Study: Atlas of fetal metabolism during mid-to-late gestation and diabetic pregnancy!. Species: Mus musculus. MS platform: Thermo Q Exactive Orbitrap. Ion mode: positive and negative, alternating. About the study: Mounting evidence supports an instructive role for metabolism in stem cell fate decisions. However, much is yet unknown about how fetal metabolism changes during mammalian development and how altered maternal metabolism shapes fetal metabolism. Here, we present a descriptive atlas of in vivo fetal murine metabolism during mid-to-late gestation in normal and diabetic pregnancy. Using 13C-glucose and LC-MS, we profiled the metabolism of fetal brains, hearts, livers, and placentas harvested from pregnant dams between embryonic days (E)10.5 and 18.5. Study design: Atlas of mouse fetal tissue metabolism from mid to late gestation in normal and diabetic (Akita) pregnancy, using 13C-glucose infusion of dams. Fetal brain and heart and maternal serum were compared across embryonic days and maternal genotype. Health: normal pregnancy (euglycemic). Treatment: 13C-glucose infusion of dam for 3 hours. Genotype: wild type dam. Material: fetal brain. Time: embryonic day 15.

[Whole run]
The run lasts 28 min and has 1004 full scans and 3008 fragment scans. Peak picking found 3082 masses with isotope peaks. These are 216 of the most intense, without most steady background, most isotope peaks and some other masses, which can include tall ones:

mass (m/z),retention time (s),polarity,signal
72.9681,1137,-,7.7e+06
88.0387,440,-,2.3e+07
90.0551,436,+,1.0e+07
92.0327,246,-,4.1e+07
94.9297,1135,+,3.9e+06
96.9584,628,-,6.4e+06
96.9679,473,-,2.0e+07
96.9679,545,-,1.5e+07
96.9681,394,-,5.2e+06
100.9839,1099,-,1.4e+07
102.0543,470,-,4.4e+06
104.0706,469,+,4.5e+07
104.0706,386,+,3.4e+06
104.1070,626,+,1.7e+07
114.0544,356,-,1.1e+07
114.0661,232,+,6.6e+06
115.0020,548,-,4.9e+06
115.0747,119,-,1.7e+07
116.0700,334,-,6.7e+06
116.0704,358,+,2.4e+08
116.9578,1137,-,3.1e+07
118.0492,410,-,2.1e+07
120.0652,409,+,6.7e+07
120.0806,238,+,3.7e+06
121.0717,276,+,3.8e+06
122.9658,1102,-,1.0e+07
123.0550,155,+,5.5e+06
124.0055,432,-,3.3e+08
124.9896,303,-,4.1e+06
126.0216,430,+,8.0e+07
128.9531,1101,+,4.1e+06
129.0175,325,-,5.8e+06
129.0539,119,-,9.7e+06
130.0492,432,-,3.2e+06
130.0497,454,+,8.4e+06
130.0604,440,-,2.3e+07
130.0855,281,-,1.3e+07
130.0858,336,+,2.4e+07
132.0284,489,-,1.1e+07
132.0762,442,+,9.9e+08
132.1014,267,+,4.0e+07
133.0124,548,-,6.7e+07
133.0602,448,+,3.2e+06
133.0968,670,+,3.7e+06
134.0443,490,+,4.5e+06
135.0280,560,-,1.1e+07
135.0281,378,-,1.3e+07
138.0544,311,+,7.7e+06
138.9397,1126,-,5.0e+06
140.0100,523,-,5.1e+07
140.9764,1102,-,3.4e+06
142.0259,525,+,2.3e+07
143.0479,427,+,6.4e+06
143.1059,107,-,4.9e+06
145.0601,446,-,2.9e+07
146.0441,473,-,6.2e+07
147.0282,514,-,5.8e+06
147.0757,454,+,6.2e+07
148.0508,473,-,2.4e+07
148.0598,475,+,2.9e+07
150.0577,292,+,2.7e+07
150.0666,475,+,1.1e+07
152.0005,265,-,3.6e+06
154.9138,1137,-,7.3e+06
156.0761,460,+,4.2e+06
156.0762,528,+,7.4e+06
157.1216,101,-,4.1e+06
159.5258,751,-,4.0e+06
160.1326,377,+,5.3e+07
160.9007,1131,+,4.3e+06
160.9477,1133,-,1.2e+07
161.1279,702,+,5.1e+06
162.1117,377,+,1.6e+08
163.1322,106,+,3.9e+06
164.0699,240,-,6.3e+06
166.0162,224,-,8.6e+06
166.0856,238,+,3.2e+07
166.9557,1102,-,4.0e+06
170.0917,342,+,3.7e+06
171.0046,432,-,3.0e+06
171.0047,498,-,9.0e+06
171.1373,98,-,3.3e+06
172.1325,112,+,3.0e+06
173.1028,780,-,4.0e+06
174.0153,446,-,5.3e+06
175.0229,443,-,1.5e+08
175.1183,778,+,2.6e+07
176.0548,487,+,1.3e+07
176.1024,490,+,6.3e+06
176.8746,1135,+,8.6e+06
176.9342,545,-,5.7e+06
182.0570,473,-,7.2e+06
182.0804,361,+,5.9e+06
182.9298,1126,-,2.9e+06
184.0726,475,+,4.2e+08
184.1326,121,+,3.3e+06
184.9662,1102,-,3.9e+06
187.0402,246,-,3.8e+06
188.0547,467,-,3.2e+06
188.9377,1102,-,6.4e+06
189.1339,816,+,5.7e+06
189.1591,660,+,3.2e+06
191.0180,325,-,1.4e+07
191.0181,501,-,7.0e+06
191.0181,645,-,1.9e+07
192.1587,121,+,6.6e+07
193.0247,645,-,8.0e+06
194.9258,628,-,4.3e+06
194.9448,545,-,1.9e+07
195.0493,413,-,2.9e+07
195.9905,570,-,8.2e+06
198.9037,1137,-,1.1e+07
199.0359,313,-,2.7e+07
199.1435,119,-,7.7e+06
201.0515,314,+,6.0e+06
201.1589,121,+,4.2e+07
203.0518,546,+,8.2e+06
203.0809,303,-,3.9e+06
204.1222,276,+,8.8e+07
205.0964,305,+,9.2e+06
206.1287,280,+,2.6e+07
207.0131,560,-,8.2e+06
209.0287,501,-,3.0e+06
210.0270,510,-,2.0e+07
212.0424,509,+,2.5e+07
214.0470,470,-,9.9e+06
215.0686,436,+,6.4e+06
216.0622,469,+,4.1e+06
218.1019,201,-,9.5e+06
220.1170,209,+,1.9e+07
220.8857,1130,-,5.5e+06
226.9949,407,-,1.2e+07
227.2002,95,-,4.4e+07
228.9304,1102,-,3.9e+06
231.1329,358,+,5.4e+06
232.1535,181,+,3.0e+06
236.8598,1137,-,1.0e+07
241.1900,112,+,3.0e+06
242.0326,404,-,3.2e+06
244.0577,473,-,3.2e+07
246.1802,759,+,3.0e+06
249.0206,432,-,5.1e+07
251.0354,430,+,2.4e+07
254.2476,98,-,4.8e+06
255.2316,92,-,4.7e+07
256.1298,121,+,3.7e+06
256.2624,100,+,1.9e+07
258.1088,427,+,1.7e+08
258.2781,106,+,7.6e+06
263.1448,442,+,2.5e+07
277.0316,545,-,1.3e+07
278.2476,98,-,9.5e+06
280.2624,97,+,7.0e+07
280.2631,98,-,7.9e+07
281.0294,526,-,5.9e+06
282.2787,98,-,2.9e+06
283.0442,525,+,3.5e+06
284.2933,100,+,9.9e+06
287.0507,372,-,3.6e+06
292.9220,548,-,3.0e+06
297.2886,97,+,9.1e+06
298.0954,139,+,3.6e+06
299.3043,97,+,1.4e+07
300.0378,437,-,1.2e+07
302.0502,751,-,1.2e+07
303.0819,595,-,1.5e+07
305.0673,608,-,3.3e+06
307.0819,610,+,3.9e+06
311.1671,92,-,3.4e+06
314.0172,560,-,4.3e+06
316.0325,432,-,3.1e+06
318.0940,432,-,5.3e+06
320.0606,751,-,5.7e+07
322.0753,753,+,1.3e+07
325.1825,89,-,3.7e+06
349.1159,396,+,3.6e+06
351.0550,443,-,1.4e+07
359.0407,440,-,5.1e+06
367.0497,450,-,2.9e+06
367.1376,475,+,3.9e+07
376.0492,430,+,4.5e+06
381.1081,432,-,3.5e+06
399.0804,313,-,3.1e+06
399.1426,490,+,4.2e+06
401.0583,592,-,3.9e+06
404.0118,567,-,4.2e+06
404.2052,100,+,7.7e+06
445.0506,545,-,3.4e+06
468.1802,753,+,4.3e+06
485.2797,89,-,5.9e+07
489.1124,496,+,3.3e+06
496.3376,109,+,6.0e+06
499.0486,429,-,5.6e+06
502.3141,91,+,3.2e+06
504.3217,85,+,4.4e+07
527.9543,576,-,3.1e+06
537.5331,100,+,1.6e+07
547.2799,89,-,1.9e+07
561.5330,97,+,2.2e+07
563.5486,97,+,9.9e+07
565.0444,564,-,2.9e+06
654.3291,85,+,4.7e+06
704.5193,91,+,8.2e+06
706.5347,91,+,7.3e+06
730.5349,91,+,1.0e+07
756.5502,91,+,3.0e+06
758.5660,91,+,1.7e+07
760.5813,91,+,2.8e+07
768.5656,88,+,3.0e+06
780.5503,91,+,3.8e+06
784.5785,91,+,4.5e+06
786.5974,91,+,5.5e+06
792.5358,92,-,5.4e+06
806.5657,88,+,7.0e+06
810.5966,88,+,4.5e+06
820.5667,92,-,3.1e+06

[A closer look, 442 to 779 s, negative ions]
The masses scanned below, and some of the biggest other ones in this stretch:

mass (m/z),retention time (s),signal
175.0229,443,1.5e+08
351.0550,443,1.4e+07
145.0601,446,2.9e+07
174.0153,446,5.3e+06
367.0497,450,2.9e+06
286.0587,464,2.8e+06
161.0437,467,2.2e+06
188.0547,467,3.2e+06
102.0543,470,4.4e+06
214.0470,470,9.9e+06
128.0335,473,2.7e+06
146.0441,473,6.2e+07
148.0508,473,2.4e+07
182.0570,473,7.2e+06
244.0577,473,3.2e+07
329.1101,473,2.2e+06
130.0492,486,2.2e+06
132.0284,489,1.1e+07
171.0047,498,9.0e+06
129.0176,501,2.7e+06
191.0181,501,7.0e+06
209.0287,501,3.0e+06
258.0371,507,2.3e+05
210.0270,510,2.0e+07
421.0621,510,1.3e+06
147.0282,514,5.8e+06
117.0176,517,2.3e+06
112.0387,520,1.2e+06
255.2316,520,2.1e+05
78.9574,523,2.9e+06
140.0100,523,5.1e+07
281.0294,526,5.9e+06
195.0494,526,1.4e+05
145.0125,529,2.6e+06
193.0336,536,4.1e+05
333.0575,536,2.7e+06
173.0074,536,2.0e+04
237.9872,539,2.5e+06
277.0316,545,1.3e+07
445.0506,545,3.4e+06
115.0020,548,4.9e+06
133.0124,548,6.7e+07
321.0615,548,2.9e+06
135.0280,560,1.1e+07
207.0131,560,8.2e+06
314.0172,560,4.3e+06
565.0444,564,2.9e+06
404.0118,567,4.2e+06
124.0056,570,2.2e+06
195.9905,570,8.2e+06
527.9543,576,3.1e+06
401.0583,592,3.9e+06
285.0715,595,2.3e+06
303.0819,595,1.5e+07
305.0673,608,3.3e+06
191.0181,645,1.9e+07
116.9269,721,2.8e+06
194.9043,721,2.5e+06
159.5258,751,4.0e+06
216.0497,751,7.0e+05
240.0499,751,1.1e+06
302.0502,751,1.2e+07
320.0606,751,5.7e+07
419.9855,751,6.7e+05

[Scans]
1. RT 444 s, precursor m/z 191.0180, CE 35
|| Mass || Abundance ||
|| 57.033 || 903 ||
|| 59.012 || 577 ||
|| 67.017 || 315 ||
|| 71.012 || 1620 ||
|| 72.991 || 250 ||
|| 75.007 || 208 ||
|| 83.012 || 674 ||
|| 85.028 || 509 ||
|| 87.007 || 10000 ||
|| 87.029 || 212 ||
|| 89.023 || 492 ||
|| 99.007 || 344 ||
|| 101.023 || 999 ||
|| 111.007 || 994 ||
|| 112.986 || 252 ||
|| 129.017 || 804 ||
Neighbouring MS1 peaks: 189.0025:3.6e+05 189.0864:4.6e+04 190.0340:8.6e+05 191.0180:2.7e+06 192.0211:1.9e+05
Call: Likely formula C6H8O7 ([M-H]-, ion C6H7O7-). Much of the strong signal is not assigned to this ion.

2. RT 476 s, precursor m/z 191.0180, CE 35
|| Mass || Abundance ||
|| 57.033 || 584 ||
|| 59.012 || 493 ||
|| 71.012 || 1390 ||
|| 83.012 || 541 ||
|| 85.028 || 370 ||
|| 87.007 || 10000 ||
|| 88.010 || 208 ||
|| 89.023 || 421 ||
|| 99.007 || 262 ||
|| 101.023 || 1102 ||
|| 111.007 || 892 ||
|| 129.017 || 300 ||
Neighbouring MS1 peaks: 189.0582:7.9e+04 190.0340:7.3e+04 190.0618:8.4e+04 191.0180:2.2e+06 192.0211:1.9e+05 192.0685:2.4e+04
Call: Likely formula C6H8O7 ([M-H]-, ion C6H7O7-). Much of the strong signal is not assigned to this ion.

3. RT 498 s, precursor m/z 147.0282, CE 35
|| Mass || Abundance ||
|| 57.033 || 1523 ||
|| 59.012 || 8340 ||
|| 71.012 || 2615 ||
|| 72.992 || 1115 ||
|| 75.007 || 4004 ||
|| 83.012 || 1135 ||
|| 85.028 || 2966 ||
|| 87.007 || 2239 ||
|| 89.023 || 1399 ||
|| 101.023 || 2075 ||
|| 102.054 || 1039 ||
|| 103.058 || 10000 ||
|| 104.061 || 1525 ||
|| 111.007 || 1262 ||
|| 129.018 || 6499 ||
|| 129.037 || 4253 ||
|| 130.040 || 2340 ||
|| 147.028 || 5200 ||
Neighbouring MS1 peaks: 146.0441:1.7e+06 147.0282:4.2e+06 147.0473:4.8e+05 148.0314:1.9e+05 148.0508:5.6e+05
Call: The ion is C5H7O5-. This scan alone may not settle the call. Much of the strong signal is not assigned to this ion.

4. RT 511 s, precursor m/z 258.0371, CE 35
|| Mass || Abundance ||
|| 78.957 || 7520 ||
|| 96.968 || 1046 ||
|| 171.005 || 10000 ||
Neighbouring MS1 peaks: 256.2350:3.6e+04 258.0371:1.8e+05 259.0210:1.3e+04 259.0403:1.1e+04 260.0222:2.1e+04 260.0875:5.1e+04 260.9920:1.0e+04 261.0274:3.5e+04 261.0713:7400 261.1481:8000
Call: Tentative composition C6H13NO8P-. This scan alone may not settle the call. Much of the strong signal is not assigned to this ion.

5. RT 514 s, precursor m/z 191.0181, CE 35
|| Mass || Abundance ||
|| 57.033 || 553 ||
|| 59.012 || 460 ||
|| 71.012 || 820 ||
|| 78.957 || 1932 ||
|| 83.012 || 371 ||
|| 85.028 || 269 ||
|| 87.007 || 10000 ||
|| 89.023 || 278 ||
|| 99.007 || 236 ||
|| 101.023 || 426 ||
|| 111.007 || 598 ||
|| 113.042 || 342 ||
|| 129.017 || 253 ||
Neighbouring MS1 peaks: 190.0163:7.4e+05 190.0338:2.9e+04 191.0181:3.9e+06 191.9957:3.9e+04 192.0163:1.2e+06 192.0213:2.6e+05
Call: Likely formula C6H8O7 ([M-H]-, ion C6H7O7-). Much of the strong signal is not assigned to this ion.

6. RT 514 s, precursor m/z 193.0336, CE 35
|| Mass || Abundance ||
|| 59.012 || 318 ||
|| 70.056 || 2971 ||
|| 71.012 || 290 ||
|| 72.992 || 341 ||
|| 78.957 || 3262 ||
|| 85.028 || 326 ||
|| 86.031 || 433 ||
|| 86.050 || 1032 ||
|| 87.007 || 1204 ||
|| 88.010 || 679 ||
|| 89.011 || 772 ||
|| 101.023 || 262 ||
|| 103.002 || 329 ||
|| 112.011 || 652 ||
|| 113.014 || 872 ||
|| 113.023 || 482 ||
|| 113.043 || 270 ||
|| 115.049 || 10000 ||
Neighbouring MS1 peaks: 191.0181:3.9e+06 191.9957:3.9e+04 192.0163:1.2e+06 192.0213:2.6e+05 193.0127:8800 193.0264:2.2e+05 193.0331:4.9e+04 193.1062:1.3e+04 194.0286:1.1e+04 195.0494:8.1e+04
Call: Tentative composition C6H9O7-. This scan alone may not settle the call. Much of the strong signal is not assigned to this ion. The spectrum may be mixed.

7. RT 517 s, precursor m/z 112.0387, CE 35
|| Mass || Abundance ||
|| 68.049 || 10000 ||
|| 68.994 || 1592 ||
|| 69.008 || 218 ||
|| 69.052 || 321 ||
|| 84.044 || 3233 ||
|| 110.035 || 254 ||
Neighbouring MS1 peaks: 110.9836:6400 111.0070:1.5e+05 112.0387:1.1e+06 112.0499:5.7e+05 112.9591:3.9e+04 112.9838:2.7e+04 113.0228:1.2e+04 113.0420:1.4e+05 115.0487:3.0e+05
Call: Neutral losses: CO to 84.044, CO2 to 68.049.

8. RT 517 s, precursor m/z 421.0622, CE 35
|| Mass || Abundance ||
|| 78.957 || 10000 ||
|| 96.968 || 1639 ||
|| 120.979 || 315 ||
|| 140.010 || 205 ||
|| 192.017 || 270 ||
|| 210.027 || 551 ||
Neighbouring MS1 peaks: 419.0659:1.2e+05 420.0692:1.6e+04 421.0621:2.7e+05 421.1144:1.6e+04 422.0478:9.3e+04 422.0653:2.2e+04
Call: Reads as inorganic or metal-containing ion.

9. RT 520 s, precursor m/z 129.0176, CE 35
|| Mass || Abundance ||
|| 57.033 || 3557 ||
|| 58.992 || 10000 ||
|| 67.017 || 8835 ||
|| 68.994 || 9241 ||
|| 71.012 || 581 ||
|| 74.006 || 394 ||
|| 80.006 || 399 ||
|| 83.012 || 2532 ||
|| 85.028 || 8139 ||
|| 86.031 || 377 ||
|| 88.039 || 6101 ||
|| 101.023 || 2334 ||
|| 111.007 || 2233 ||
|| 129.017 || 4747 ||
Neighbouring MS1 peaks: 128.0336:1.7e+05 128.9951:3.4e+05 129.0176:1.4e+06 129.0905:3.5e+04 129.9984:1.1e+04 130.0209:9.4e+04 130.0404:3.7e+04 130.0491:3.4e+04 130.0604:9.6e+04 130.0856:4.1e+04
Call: Neutral losses: H2O to 111.007, CO to 101.023, CO2 to 85.028, CH2O2 to 83.012.

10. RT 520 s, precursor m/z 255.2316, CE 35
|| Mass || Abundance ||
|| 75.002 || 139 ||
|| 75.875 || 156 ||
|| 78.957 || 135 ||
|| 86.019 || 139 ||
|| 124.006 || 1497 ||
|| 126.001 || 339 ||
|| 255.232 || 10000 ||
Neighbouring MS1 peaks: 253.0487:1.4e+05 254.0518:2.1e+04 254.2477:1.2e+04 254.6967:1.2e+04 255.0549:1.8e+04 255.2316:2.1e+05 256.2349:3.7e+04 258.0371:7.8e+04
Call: Likely formula C16H32O2 ([M-H]-, ion C16H31O2-).

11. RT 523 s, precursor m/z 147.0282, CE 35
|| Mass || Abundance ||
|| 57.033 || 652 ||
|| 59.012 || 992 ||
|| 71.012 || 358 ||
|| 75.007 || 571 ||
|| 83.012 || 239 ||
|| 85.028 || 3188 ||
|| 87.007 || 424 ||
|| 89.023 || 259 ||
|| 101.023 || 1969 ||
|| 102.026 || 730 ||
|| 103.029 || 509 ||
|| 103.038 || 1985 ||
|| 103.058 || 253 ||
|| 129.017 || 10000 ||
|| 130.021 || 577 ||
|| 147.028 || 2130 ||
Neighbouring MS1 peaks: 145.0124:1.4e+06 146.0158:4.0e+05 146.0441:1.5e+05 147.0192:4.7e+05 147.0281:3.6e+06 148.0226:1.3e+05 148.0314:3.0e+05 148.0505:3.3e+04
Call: The ion is C5H7O5-.

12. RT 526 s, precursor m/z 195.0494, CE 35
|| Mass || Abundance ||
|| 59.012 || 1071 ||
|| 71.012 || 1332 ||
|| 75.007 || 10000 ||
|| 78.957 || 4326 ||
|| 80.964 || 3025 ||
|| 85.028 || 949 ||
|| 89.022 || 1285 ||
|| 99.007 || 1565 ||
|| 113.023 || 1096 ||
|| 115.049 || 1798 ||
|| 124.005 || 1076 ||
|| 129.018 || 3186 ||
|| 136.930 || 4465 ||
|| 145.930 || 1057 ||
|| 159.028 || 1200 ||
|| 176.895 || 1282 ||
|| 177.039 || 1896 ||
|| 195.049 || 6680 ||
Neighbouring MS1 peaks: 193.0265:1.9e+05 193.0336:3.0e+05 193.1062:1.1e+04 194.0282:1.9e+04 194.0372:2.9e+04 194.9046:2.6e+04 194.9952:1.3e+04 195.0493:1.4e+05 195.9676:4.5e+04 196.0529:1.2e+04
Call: Neutral losses: H2O to 177.039, 2 H2O to 159.028.

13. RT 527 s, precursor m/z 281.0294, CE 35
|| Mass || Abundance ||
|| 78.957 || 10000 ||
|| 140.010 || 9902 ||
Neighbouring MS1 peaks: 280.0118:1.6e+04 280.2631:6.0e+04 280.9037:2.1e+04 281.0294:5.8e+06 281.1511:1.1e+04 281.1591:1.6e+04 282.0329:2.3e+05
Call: The ion is C4H15N2O8P2-. Another ion of the same compound would help confirm this. Much of the strong signal is not assigned to this ion.

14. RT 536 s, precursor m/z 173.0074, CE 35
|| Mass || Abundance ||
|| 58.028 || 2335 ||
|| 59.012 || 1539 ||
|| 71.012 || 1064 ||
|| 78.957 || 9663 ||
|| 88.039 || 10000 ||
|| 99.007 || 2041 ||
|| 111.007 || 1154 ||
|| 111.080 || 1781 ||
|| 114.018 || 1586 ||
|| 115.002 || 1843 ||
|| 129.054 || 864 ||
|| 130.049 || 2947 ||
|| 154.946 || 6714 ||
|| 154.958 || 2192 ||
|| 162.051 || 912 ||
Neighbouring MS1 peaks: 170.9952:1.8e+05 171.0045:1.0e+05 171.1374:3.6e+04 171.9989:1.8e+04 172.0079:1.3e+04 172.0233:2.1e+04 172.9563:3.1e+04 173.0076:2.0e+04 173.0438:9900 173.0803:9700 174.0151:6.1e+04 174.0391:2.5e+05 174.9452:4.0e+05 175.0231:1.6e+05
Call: The ion is C6H5O6-. This scan alone may not settle the call. Much of the strong signal is not assigned to this ion. The spectrum may be mixed.

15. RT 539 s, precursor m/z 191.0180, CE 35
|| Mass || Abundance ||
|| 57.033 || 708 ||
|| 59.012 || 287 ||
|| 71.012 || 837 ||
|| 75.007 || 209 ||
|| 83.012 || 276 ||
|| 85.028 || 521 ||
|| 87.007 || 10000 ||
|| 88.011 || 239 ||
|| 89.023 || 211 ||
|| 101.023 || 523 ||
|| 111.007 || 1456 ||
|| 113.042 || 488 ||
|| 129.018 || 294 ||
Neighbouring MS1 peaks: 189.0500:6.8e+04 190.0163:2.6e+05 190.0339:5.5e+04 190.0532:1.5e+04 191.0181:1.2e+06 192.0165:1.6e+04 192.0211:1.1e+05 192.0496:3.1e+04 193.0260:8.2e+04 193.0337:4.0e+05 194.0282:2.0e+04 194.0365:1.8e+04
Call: The ion is C6H7O7-. Much of the strong signal is not assigned to this ion.

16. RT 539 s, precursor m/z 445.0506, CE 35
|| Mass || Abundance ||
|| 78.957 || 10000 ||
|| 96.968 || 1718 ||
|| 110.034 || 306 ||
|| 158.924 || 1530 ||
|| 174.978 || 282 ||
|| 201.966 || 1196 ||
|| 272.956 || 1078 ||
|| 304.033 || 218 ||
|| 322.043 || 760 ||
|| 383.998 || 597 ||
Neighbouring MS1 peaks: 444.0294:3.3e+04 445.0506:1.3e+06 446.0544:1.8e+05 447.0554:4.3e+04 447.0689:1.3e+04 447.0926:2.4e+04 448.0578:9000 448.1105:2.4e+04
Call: Likely Cdp-ethanolamine, NCCOP(=O)(O)OP(=O)(O)OCC1OC(n2ccc(N)nc2=O)C(O)C1O (C11H20N4O11P2, [M-H]-). Much of the strong signal is not assigned to this ion.

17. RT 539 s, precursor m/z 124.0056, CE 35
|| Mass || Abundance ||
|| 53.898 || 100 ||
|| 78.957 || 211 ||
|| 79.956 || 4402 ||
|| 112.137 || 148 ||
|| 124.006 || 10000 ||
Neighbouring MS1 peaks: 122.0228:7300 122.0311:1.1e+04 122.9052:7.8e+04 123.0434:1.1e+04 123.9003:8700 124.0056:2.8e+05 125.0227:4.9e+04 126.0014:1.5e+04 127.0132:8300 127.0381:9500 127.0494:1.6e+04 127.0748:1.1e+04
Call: Reads as inorganic or metal-containing ion.

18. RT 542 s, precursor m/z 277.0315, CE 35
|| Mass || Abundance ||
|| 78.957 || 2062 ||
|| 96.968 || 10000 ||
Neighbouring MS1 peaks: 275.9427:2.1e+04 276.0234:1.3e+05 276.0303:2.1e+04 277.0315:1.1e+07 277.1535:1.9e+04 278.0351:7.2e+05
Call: The ion is C6H14O10P-. Much of the strong signal is not assigned to this ion.

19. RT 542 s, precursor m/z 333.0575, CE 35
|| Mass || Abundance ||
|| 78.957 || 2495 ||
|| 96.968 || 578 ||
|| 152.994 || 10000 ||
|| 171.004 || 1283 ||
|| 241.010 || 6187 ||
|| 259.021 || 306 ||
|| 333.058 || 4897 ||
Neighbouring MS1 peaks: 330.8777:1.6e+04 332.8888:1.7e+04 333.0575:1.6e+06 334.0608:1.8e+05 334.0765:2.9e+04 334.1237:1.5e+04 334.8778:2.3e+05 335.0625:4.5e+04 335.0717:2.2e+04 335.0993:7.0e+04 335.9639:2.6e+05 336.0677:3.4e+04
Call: Tentative formulas, best first: C11H13N2O10-, score 0.23; C12H17N2O5S2-, score 0.12.

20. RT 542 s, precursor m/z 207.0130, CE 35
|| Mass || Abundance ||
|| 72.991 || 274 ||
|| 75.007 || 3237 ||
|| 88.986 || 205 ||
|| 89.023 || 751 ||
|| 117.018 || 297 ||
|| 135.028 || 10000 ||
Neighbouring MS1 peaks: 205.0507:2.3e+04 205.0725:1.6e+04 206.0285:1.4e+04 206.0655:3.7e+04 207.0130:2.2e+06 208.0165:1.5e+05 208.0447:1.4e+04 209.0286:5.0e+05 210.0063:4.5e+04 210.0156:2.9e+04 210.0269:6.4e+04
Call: Tentative composition C6H7O8-. This scan alone may not settle the call. Much of the strong signal is not assigned to this ion.

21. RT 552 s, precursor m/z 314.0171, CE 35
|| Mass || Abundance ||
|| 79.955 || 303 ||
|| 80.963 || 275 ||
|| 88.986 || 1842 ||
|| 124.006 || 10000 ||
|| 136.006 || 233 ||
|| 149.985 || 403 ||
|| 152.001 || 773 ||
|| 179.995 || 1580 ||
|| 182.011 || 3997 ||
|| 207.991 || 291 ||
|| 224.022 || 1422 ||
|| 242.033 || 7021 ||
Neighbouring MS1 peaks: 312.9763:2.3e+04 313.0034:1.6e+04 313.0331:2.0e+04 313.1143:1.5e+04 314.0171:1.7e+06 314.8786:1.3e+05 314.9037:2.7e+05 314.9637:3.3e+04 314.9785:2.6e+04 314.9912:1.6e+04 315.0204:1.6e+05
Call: The ion is C8H12NO10S-.

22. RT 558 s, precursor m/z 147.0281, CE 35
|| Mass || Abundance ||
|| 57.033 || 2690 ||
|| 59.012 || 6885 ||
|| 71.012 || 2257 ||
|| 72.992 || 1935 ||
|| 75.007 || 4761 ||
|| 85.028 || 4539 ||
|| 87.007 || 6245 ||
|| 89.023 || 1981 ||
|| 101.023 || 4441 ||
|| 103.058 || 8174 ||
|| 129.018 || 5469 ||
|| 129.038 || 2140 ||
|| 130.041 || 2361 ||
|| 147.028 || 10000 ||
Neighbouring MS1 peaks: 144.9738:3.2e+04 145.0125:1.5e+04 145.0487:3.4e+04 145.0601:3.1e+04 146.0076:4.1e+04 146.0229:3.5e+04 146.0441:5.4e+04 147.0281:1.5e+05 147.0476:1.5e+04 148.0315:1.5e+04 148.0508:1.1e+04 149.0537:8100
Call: Neutral losses: H2O to 129.018, CH2O2 to 101.023, C2H4O2 to 87.007. Small ions: 89.023 C3H5O3-.

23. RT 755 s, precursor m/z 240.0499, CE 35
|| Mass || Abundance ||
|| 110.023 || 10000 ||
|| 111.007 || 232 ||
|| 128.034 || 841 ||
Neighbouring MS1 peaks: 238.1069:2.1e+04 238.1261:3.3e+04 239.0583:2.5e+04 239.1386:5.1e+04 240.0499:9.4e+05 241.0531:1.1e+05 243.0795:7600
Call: The ion is C10H10NO6-. This scan alone may not settle the call.

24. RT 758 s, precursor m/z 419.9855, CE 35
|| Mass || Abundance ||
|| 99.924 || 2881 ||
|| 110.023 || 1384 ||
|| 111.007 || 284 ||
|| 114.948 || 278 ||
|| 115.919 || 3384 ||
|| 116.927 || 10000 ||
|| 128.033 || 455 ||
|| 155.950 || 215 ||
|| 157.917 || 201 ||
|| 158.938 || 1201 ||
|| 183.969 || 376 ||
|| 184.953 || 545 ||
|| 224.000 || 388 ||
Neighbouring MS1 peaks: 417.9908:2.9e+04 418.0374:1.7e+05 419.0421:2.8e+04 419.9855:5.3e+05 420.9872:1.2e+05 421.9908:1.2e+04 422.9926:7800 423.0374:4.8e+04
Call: Reads as inorganic or metal-containing ion.

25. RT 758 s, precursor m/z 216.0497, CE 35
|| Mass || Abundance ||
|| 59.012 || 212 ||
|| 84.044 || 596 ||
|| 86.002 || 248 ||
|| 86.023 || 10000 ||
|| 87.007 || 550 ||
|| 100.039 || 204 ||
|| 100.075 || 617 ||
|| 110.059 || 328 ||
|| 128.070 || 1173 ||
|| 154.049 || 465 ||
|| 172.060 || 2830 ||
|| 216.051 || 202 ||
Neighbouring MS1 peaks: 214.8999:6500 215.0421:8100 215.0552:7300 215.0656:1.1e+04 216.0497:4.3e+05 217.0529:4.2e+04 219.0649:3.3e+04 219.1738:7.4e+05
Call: Likely formula C8H11NO6 ([M-H]-, ion C8H10NO6-).

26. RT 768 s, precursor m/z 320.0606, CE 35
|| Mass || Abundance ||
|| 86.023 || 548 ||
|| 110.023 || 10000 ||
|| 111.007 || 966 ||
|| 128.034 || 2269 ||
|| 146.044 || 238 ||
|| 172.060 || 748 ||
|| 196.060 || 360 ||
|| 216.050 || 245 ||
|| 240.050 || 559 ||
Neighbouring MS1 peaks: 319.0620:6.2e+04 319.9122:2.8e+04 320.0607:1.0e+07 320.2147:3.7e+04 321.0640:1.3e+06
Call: Tentative composition C11H14NO10-. Another ion of the same compound would help confirm this.

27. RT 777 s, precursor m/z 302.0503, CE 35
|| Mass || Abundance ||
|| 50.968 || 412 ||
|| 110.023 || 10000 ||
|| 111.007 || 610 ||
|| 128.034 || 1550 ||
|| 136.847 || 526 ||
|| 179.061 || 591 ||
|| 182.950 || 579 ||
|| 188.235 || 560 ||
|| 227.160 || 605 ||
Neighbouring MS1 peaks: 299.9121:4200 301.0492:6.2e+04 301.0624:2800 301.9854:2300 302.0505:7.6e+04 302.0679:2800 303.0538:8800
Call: The ion is C11H12NO9-. Another ion of the same compound would help confirm this.

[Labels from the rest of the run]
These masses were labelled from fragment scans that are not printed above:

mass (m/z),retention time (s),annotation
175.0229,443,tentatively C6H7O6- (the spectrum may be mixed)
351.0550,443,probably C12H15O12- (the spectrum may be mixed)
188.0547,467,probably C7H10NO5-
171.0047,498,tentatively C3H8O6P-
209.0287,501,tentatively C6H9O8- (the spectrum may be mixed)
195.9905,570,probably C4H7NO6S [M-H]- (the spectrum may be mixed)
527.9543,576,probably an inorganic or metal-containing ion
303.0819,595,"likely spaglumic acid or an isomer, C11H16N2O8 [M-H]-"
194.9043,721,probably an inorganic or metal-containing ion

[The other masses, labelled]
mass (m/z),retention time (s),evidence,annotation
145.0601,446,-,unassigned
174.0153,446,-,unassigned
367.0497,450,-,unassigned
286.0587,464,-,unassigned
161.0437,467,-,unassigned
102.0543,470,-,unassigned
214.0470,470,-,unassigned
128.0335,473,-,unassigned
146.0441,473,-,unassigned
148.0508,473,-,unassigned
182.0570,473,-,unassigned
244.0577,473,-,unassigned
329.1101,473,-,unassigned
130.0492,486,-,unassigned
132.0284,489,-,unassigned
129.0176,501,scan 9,unassigned
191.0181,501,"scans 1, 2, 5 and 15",probably C6H8O7 [M-H]- (the spectrum may be mixed)
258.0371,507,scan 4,tentatively C6H13NO8P- (the spectrum may be mixed)
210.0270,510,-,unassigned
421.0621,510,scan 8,probably an inorganic or metal-containing ion
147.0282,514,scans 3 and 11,probably C5H7O5- (the spectrum may be mixed)
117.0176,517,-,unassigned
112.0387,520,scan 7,unassigned
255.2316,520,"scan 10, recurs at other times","probably C16H32O2 [M-H]- (perhaps background, or a peak's tail)"
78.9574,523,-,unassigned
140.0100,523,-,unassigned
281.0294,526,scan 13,probably C4H15N2O8P2- (the spectrum may be mixed)
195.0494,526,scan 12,unassigned
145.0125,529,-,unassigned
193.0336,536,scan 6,tentatively C6H9O7- (the spectrum may be mixed)
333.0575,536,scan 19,unassigned
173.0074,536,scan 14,probably C6H5O6- (the spectrum may be mixed)
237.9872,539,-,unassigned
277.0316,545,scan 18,probably C6H14O10P- (the spectrum may be mixed)
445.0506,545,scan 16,"likely Cdp-ethanolamine, C11H20N4O11P2 [M-H]- (the spectrum may be mixed)"
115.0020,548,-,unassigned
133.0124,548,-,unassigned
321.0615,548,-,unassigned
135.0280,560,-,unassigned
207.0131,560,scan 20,tentatively C6H7O8- (the spectrum may be mixed)
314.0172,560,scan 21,probably C8H12NO10S-
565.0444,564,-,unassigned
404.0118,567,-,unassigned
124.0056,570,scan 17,probably an inorganic or metal-containing ion
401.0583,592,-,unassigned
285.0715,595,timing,probably [M-H-H2O]- of the molecule that gives 303.0819 (likely spaglumic acid or an isomer)
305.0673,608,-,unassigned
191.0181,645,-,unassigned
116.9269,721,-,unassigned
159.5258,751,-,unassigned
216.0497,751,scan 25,probably C8H11NO6 [M-H]-
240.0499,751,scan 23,probably C10H10NO6-
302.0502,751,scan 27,probably C11H12NO9-
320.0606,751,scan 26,tentatively C11H14NO10-
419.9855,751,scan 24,probably an inorganic or metal-containing ion

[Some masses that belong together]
- At 595 s, 2 masses probably come from one molecule, likely spaglumic acid or an isomer (C11H16N2O8): 303.0819 [M-H]- and 285.0715 [M-H-H2O]-.